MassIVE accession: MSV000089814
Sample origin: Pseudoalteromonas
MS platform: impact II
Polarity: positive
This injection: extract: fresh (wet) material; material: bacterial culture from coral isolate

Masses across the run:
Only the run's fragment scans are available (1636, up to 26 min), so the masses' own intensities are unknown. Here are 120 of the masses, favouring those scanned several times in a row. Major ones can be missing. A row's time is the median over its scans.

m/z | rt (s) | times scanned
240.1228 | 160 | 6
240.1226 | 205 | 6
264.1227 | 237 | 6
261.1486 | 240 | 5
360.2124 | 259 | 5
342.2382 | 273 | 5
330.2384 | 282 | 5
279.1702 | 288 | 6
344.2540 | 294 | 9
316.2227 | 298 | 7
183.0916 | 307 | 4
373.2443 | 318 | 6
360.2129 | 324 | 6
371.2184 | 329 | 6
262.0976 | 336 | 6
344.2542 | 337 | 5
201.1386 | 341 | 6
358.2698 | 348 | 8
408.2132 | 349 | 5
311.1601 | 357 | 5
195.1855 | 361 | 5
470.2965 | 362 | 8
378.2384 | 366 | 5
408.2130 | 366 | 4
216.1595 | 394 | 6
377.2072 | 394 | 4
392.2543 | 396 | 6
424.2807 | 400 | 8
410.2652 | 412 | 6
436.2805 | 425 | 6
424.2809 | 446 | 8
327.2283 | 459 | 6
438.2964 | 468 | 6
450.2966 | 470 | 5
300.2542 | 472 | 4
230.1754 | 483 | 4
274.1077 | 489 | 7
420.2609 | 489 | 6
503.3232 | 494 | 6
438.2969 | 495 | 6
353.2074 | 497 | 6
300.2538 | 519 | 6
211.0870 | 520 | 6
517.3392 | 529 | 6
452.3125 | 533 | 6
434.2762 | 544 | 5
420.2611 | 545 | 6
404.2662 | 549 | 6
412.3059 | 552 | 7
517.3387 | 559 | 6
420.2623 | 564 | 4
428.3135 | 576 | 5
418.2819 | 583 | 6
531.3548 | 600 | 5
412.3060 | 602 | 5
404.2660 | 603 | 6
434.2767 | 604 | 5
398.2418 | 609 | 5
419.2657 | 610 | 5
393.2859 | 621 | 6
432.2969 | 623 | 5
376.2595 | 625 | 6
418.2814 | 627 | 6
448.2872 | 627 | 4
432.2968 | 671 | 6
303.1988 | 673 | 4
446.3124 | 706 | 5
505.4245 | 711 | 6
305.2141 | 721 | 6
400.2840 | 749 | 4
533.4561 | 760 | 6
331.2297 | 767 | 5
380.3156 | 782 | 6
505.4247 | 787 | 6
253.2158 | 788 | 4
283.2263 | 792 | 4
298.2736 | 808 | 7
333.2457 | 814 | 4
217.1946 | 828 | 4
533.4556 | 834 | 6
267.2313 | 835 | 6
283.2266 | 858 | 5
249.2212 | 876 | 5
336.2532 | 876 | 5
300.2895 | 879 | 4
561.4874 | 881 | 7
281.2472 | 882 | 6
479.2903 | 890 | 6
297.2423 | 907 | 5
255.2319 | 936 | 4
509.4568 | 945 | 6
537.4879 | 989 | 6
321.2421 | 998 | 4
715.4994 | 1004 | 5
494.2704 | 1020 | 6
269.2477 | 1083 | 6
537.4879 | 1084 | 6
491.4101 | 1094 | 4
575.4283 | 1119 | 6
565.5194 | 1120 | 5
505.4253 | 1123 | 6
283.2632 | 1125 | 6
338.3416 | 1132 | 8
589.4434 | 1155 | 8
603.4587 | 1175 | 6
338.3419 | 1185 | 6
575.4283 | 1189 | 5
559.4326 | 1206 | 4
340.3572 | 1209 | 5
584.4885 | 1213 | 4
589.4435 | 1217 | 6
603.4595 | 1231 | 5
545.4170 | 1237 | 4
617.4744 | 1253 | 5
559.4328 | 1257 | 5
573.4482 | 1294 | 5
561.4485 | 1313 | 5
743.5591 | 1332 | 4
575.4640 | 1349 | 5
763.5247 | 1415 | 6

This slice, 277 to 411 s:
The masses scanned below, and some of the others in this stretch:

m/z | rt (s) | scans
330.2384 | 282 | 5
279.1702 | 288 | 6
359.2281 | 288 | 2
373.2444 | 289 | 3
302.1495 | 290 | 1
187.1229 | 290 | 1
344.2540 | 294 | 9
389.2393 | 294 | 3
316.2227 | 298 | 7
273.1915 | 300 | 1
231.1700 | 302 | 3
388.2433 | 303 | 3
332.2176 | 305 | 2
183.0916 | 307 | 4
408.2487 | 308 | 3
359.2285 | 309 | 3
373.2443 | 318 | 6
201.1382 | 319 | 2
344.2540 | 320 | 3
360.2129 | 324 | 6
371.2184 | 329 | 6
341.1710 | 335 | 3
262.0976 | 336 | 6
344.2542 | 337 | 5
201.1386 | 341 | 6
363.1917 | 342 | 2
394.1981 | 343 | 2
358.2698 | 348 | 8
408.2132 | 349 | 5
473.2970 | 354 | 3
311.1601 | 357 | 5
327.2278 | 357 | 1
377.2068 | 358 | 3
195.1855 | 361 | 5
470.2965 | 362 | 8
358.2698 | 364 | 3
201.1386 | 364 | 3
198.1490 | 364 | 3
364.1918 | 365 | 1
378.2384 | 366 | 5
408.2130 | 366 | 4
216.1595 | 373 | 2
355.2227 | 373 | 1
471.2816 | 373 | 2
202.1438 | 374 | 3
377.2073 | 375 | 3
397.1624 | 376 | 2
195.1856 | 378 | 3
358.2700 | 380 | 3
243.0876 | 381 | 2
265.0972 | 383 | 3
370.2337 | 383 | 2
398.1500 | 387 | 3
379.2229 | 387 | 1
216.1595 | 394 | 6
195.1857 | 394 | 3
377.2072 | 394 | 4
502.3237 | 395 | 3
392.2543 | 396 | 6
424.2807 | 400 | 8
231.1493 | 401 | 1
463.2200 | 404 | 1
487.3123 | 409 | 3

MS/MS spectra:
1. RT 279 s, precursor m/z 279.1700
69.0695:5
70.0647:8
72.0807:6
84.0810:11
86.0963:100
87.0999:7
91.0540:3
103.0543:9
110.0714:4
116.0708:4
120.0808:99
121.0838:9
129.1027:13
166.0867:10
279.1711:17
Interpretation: [M+H]+ of H-Leu-Phe-OH (C15H22N2O3); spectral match. CC(C)CC(N)C(=O)NC(Cc1ccccc1)C(=O)O Isomers are not excluded. (Organic acids and derivatives / Carboxylic acids and derivatives).
Peaks:
- 279.1711 precursor
- 166.0867 C9H12NO2+
- 129.1027 C6H13N2O+
- 120.0808 C8H10N+
- 116.0708 C5H10NO2+
- 86.0963 C5H12N+
- 84.0810 C5H10N+
- 72.0807 C4H10N+
- 70.0647 C4H8N+
- 69.0695 C5H9+

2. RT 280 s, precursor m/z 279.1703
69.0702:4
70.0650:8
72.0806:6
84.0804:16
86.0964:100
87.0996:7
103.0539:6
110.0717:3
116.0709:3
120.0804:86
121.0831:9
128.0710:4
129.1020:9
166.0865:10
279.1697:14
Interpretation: Putatively H-Leu-Phe-OH (C15H22N2O3, [M+H]+): OC(=O)C(Cc1ccccc1)NC(=O)C(N)CC(C)C Isomers are not excluded. Belongs to Carboxylic acids and derivatives.
Peaks:
- 279.1697 precursor
- 166.0865 C9H12NO2+
- 129.1020 C6H13N2O+
- 120.0804 C8H10N+
- 116.0709 C5H10NO2+
- 86.0964 C5H12N+
- 84.0804 C5H10N+
- 72.0806 C4H10N+
- 70.0650 C4H8N+
- 69.0702 C5H9+

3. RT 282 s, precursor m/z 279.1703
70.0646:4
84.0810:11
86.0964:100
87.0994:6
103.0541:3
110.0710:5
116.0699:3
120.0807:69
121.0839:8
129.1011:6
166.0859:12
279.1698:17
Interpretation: H-Leu-Phe-OH, C15H22N2O3, [M+H]+, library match (level 2). SMILES CC(C)CC(N)C(=O)NC(Cc1ccccc1)C(=O)O Isomers are not excluded.
Peaks:
- 279.1698 precursor
- 166.0859 C9H12NO2+
- 129.1011 C6H13N2O+
- 120.0807 C8H10N+
- 116.0699 C5H10NO2+
- 86.0964 C5H12N+
- 84.0810 C5H10N+
- 70.0646 C4H8N+

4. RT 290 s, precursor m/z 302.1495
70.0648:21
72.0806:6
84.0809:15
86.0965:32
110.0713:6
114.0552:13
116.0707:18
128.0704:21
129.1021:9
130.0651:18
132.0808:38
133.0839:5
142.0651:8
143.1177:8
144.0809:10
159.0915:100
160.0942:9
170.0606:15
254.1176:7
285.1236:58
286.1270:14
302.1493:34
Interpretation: [M+H]+ of C16H19N3O3; probably trp-pro, NC(Cc1c[nH]c2ccccc12)C(=O)N1CCCC1C(=O)O or a near isomer. Likely class: Carboxylic acids and derivatives.
Peaks:
- 302.1493 precursor
- 285.1236 C16H17N2O3+
- 170.0606 C11H8NO+
- 159.0915 C10H11N2+
- 144.0809 C10H10N+
- 143.1177 C7H15N2O+
- 142.0651 C10H8N+
- 132.0808 C9H10N+
- 130.0651 C9H8N+
- 129.1021 C6H13N2O+
- 128.0704 C6H10NO2+
- 116.0707 C5H10NO2+
- 114.0552 C5H8NO2+
- 110.0713 C5H8N3+
- 86.0965 C5H12N+
- 84.0809 C5H10N+
- 72.0806 C4H10N+
- 70.0648 C4H8N+

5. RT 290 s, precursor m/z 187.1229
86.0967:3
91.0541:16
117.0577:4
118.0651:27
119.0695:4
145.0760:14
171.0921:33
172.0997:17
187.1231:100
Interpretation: Tentatively 5-phenyl-2-propan-2-yl-1H-imidazole, CC(C)c1ncc(-c2ccccc2)[nH]1 (C12H14N2, [M+H]+). Likely class: Azoles.
Peaks:
- 187.1231 precursor
- 172.0997 C11H12N2+•
- 171.0921 C11H11N2+
- 145.0760 C9H9N2+
- 118.0651 C8H8N+
- 117.0577 C8H7N+•
- 91.0541 C7H7+
Chance of each structure for C12H14N2 [M+H]+:
- 5-phenyl-2-propan-2-yl-1H-imidazole, CC(C)c1ncc(-c2ccccc2)[nH]1 0.64
- 2-propan-2-yl-1H-cycloocta[d]imidazole, CC(C)c1nc2c([nH]1)C=CC=CC=C2 0.07
- 2-propan-2-yl-7H-cyclohepta[d]pyrimidine, CC(C)c1ncc2c(n1)C=CCC=C2 0.03
- not listed 0.26

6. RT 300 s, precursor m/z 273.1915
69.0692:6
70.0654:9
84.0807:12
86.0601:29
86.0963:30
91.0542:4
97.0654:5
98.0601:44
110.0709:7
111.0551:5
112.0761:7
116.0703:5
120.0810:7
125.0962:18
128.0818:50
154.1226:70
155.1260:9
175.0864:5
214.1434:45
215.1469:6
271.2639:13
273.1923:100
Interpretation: Ion C12H25N4O3+, likely [M+H]+ of C12H24N4O3; structure open. Likely class: Carboxylic acids and derivatives.
Peaks:
- 273.1923 precursor
- 214.1434 C11H20NO3+
- 154.1226 C9H16NO+
- 128.0818 C5H10N3O+
- 125.0962 C8H13O+
- 120.0810 C8H10N+
- 116.0703 C5H10NO2+
- 112.0761 C6H10NO+
- 111.0551 C5H7N2O+
- 110.0709 C5H8N3+
- 98.0601 C5H8NO+
- 97.0654 C6H9O+
- 91.0542 C7H7+
- 86.0963 C5H12N+
- 86.0601 C4H8NO+
- 84.0807 C5H10N+
- 70.0654 C4H8N+
- 69.0692 C5H9+
Chance of each structure for C12H24N4O3 [M+H]+:
- COC(=O)C(CC(C)C)NC(=O)CCCN=C(N)N (in silico) 0.15
- not listed 0.85

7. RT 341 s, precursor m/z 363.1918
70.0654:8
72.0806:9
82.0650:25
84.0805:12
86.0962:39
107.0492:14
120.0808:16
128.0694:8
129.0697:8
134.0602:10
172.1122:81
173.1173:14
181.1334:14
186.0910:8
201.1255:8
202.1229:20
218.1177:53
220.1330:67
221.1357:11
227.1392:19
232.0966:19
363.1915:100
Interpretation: Ion formula probably C19H27N2O5+. Another ion of the same compound would help confirm this.
Peaks:
- 363.1915 precursor
- 232.0966 C13H14NO3+
- 227.1392 C11H19N2O3+
- 220.1330 C13H18NO2+
- 218.1177 C13H16NO2+
- 202.1229 C13H16NO+
- 186.0910 C12H12NO+
- 181.1334 C10H17N2O+
- 172.1122 C12H14N+
- 134.0602 C8H8NO+
- 129.0697 C10H9+
- 120.0808 C8H10N+
- 107.0492 C7H7O+
- 86.0962 C5H12N+
- 84.0805 C5H10N+
- 82.0650 C5H8N+
- 72.0806 C4H10N+
- 70.0654 C4H8N+

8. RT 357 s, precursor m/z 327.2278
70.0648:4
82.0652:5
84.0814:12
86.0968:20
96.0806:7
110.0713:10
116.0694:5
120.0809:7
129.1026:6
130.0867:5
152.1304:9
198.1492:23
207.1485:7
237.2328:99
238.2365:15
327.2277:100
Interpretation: Ion formula probably C17H31N2O4+. Another ion of the same compound would help confirm this.
Peaks:
- 327.2277 precursor
- 237.2328 C15H29N2+
- 207.1485 C12H19N2O+
- 198.1492 C11H20NO2+
- 130.0867 C6H12NO2+
- 129.1026 C6H13N2O+
- 120.0809 C8H10N+
- 96.0806 C6H10N+
- 86.0968 C5H12N+
- 84.0814 C5H10N+
- 82.0652 C5H8N+
- 70.0648 C4H8N+

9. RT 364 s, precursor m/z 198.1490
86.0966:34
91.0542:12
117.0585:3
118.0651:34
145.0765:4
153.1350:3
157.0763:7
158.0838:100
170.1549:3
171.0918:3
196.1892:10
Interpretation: Ion formula probably C11H20NO2+. Some main peaks are unassigned, so the spectrum may be mixed.

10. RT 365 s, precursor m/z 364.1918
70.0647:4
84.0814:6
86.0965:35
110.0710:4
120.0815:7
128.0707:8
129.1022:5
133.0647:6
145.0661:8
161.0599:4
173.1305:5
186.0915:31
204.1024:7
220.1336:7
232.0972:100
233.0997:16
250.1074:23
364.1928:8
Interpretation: Low-mass fragments fit 128.0707 C6H10NO2+, 86.0965 C5H12N+, 84.0814 C5H10N+. Commonly read as 86.0965 (leucine or isoleucine immonium), though other structures fit.

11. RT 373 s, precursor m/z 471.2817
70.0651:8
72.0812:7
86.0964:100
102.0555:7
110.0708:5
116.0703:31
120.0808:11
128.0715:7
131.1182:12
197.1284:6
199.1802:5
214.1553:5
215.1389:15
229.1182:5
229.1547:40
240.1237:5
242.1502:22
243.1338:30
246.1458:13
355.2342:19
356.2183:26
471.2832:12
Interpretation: Ion C22H39N4O7+, likely [M+H]+ of C22H38N4O7; structure open.
Peaks:
- 471.2832 precursor
- 356.2183 C17H30N3O5+
- 355.2342 C17H31N4O4+
- 243.1338 C11H19N2O4+
- 242.1502 C11H20N3O3+
- 240.1237 C12H18NO4+
- 229.1547 C11H21N2O3+
- 229.1182 C10H17N2O4+
- 215.1389 C10H19N2O3+
- 214.1553 C10H20N3O2+
- 199.1802 C11H23N2O+
- 197.1284 C10H17N2O2+
- 131.1182 C6H15N2O+
- 120.0808 C8H10N+
- 116.0703 C5H10NO2+
- 110.0708 C5H8N3+
- 102.0555 C4H8NO2+
- 86.0964 C5H12N+
- 72.0812 C4H10N+
- 70.0651 C4H8N+

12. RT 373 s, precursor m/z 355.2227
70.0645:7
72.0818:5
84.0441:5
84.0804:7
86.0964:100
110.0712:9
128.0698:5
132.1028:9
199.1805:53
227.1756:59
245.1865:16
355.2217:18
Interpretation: Ranked ion formulas (unconfirmed): C18H31N2O5+ 0.79. Top candidate: [M+H]+ of C18H30N2O5. Under C18H31N2O5+: fragment formulas: 245.1865 C12H25N2O3+, 227.1756 C12H23N2O2+, 199.1805 C11H23N2O+, 128.0698 C6H10NO2+, 86.0964 C5H12N+, 84.0804 C5H10N+, 84.0441 C4H6NO+, 70.0645 C4H8N+.

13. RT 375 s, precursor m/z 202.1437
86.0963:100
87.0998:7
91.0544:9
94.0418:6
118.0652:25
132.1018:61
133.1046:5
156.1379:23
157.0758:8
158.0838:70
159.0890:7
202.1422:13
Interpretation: Ion C10H20NO3+, likely [M+H]+ of C10H19NO3; structure open.
Peaks:
- 202.1422 precursor
- 156.1379 C9H18NO+
- 132.1018 C6H14NO2+
- 118.0652 C8H8N+
- 91.0544 C7H7+
- 86.0963 C5H12N+

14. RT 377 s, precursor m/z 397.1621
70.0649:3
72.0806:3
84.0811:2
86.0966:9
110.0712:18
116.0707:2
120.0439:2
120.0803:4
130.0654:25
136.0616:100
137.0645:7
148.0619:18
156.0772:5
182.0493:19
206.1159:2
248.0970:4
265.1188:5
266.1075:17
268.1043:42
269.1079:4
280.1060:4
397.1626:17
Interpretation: Ion C19H21N6O4+, likely [M+H]+ of C19H20N6O4; structure open.
Peaks:
- 397.1626 precursor
- 268.1043 C10H14N5O4+
- 265.1188 C14H13N6+
- 156.0772 C6H10N3O2+
- 148.0619 C6H6N5+
- 136.0616 C5H6N5+
- 130.0654 C9H8N+
- 110.0712 C5H8N3+
- 86.0966 C5H12N+
Chance of each structure for C19H20N6O4 [M+H]+:
- OCC1OC(n2cnc3c(NCc4c[nH]c5ccccc45)ncnc32)C(O)C1O (in silico) 0.21
- not listed 0.79

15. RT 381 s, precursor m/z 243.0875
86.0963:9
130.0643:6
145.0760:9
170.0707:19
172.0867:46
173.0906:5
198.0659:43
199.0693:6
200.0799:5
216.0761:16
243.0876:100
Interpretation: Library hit: lumichrome; C12H10N4O2; [M+H]+; Cc1cc2nc3[nH]c(=O)[nH]c(=O)c3nc2cc1C. (Organoheterocyclic compounds / Pteridines and derivatives).
Peaks:
- 243.0876 precursor
- 216.0761 C11H10N3O2+
- 198.0659 C11H8N3O+
- 172.0867 C10H10N3+
- 170.0707 C10H8N3+
- 145.0760 C9H9N2+
- 130.0643 C9H8N+

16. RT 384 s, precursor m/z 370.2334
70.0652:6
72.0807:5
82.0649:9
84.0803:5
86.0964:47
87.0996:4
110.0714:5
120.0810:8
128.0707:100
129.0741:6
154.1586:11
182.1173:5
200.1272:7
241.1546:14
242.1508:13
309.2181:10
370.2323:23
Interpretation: Ion formula probably C18H32N3O5+. Another ion of the same compound would help confirm this.
Peaks:
- 370.2323 precursor
- 309.2181 C17H29N2O3+
- 241.1546 C12H21N2O3+
- 200.1272 C10H18NO3+
- 182.1173 C10H16NO2+
- 154.1586 C10H20N+
- 128.0707 C6H10NO2+
- 120.0810 C8H10N+
- 110.0714 C5H8N3+
- 86.0964 C5H12N+
- 84.0803 C5H10N+
- 82.0649 C5H8N+
- 72.0807 C4H10N+
- 70.0652 C4H8N+

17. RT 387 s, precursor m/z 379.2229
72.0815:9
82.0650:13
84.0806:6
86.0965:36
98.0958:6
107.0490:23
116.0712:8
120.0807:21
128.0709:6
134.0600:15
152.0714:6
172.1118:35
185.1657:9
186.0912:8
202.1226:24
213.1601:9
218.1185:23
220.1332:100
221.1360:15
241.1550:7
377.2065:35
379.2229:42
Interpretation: Low-mass fragments fit 172.1118 C12H14N+, 128.0709 C6H10NO2+, 120.0807 C8H10N+, 116.0712 C5H10NO2+, 107.0490 C7H7O+, 98.0958 C6H12N+, 86.0965 C5H12N+, 84.0806 C5H10N+, 82.0650 C5H8N+. Commonly read as 120.0807 (phenylalanine immonium), 86.0965 (leucine or isoleucine immonium), though other structures fit. Ranked ion formulas (unconfirmed): C20H31N2O5+ 0.26.

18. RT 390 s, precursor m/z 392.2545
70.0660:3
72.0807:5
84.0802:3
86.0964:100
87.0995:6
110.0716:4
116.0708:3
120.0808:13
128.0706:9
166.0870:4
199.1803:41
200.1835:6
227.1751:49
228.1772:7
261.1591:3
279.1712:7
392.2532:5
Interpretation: Ion C21H34N3O4+, likely [M+H]+ of C21H33N3O4; structure open. Likely class: Polypeptides.
Peaks:
- 392.2532 precursor
- 279.1712 C15H23N2O3+
- 227.1751 C12H23N2O2+
- 199.1803 C11H23N2O+
- 166.0870 C9H12NO2+
- 128.0706 C6H10NO2+
- 120.0808 C8H10N+
- 110.0716 C5H8N3+
- 86.0964 C5H12N+
- 72.0807 C4H10N+
Chance of each structure for C21H33N3O4 [M+H]+:
- Leu-Leu-Phe, CC(C)CC(N)C(=O)NC(CC(C)C)C(=O)NC(Cc1ccccc1)C(=O)O 0.14
- Ile-Leu-Phe, CCC(C)C(N)C(=O)NC(CC(C)C)C(=O)NC(Cc1ccccc1)C(=O)O 0.05
- Ile-Ile-Phe, CCC(C)C(N)C(=O)NC(C(=O)NC(Cc1ccccc1)C(=O)O)C(C)CC 0.04
- Leu-Ile-Phe, CCC(C)C(NC(=O)C(N)CC(C)C)C(=O)NC(Cc1ccccc1)C(=O)O 0.03
- not listed 0.74

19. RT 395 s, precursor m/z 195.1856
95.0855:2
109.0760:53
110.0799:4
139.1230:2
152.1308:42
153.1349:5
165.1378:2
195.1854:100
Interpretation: Ion formula C12H23N2+; adduct and structure open. Likely class: Azoles.
Peaks:
- 195.1854 precursor
- 139.1230 C8H15N2+
- 109.0760 C6H9N2+

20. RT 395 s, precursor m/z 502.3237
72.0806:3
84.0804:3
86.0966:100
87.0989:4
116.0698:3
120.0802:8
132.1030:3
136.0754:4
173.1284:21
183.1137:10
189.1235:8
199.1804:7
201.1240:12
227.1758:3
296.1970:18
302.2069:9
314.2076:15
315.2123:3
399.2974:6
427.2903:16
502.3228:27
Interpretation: Ion C23H44N5O7+, likely [M+H]+ of C23H43N5O7; structure open. Likely class: Polypeptides.
Peaks:
- 502.3228 precursor
- 427.2903 C21H39N4O5+
- 314.2076 C15H28N3O4+
- 302.2069 C14H28N3O4+
- 296.1970 C15H26N3O3+
- 201.1240 C9H17N2O3+
- 199.1804 C11H23N2O+
- 189.1235 C8H17N2O3+
- 173.1284 C8H17N2O2+
- 120.0802 C8H10N+
- 86.0966 C5H12N+

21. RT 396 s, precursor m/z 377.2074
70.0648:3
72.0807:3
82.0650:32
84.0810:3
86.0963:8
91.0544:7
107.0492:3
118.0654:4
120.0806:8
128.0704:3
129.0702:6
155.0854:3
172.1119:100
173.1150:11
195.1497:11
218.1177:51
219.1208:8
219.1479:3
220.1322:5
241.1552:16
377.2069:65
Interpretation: Ion C20H29N2O5+, likely [M+H]+ of C20H28N2O5; structure open. Likely class: Carboxylic acids and derivatives.
Peaks:
- 377.2069 precursor
- 241.1552 C12H21N2O3+
- 220.1322 C13H18NO2+
- 218.1177 C13H16NO2+
- 195.1497 C11H19N2O+
- 172.1119 C12H14N+
- 129.0702 C10H9+
- 120.0806 C8H10N+
- 118.0654 C8H8N+
- 91.0544 C7H7+
- 86.0963 C5H12N+
- 82.0650 C5H8N+

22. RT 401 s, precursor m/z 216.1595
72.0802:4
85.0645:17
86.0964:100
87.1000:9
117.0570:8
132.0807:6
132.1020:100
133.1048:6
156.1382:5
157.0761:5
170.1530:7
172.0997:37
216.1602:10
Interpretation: Ion C11H22NO3+, likely [M+H]+ of C11H21NO3; structure open. Likely class: Carboxylic acids and derivatives.
Peaks:
- 216.1602 precursor
- 170.1530 C10H20NO+
- 156.1382 C9H18NO+
- 132.1020 C6H14NO2+
- 132.0807 C9H10N+
- 86.0964 C5H12N+
- 85.0645 C5H9O+
- 72.0802 C4H10N+
Chance of each structure for C11H21NO3 [M+H]+:
- 4-methyl-2-(3-methylbutanoylamino)pentanoic acid, CC(C)CC(=O)NC(CC(C)C)C(=O)O (in silico) 0.05
- 4-methyl-2-(2-methylbutanoylamino)pentanoic acid, CCC(C)C(=O)NC(CC(C)C)C(=O)O 0.05
- not listed 0.90

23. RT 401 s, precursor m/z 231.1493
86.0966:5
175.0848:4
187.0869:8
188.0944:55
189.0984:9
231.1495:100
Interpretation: Ion C14H19N2O+, likely [M+H]+ of C14H18N2O; structure open.
Peaks:
- 231.1495 precursor
- 188.0944 C11H12N2O+•
- 187.0869 C11H11N2O+
- 86.0966 C5H12N+

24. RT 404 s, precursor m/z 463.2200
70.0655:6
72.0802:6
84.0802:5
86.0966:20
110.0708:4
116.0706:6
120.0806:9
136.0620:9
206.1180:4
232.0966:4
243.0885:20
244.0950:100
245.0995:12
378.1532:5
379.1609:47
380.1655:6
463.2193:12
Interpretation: Low-mass fragments fit 120.0806 C8H10N+, 116.0706 C5H10NO2+, 86.0966 C5H12N+, 72.0802 C4H10N+, 70.0655 C4H8N+. Commonly read as 86.0966 (leucine or isoleucine immonium), though other structures fit.

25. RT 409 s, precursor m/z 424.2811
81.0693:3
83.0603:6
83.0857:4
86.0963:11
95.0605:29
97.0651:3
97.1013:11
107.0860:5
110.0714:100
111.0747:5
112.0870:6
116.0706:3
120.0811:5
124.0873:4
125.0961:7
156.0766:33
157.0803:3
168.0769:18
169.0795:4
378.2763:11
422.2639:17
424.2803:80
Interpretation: Ion C22H38N3O5+, likely [M+H]+ of C22H37N3O5; structure open. Likely class: Carboxylic acids and derivatives.
Peaks:
- 424.2803 precursor
- 378.2763 C21H36N3O3+
- 168.0769 C7H10N3O2+
- 156.0766 C6H10N3O2+
- 125.0961 C8H13O+
- 120.0811 C8H10N+
- 112.0870 C5H10N3+
- 110.0714 C5H8N3+
- 107.0860 C8H11+
- 97.1013 C7H13+
- 95.0605 C5H7N2+
- 86.0963 C5H12N+
- 83.0603 C4H7N2+
Chance of each structure for C22H37N3O5 [M+H]+:
- O=C(O)CCCCCCCCCCCCCCC(=O)NC(Cc1cnc[nH]1)C(=O)O (in silico) 0.13
- CCCCCCCC(=O)OCCCCCCCC(=O)NC(Cc1cnc[nH]1)C(=O)O (in silico) 0.03
- not listed 0.84

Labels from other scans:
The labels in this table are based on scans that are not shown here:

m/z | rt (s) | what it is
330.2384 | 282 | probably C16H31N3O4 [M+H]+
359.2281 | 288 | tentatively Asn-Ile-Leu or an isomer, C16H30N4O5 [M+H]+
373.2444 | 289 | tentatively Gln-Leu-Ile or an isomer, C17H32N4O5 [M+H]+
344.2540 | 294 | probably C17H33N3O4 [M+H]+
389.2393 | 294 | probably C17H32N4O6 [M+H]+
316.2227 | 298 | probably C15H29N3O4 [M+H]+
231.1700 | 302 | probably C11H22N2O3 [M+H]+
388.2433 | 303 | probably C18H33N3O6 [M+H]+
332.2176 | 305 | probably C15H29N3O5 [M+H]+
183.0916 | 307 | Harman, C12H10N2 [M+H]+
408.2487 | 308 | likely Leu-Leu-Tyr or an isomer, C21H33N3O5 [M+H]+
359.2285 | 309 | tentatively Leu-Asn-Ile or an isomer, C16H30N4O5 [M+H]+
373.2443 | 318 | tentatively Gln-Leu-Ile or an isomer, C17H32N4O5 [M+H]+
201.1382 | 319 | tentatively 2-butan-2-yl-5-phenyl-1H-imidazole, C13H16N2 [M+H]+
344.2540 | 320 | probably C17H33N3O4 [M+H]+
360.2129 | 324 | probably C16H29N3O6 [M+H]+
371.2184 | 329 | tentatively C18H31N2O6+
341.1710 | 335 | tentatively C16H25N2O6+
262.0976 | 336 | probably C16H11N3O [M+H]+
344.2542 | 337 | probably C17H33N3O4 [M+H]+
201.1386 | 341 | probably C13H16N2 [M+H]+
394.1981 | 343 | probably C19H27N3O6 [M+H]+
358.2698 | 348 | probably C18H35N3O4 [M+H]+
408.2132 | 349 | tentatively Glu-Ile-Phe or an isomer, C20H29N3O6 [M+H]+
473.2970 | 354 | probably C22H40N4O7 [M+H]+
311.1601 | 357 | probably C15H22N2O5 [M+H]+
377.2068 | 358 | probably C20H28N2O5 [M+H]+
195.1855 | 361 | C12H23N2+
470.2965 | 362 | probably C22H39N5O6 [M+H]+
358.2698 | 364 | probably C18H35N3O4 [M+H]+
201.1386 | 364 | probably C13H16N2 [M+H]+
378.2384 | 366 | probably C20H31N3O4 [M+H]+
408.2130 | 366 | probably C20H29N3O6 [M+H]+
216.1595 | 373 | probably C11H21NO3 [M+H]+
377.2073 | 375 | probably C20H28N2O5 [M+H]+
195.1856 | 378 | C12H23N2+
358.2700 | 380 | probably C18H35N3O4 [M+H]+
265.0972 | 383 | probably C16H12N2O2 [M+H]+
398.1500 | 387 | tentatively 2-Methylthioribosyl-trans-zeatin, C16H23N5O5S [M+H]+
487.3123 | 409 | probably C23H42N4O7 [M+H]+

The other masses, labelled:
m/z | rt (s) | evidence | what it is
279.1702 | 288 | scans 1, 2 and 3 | putatively H-Leu-Phe-OH or an isomer, C15H22N2O3 [M+H]+
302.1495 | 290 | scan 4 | likely trp-pro or an isomer, C16H19N3O3 [M+H]+
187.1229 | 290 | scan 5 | tentatively 5-phenyl-2-propan-2-yl-1H-imidazole, C12H14N2 [M+H]+
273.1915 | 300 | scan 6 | probably C12H24N4O3 [M+H]+
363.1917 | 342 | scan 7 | tentatively C19H27N2O5+
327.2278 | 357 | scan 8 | tentatively C17H31N2O4+
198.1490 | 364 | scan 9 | tentatively C11H20NO2+ (the spectrum may be mixed)
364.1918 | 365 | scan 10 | unknown
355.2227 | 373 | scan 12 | unknown
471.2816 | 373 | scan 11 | probably C22H38N4O7 [M+H]+
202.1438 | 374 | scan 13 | probably C10H19NO3 [M+H]+
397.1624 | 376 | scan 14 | probably C19H20N6O4 [M+H]+
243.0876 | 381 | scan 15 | putatively lumichrome, C12H10N4O2 [M+H]+
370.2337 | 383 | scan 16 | tentatively C18H32N3O5+
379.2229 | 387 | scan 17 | unknown
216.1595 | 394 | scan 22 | probably C11H21NO3 [M+H]+
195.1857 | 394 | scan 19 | C12H23N2+
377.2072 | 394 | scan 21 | probably C20H28N2O5 [M+H]+
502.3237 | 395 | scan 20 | probably C23H43N5O7 [M+H]+
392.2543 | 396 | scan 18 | probably C21H33N3O4 [M+H]+
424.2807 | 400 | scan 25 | probably C22H37N3O5 [M+H]+
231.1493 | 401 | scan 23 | probably C14H18N2O [M+H]+
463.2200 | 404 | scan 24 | unknown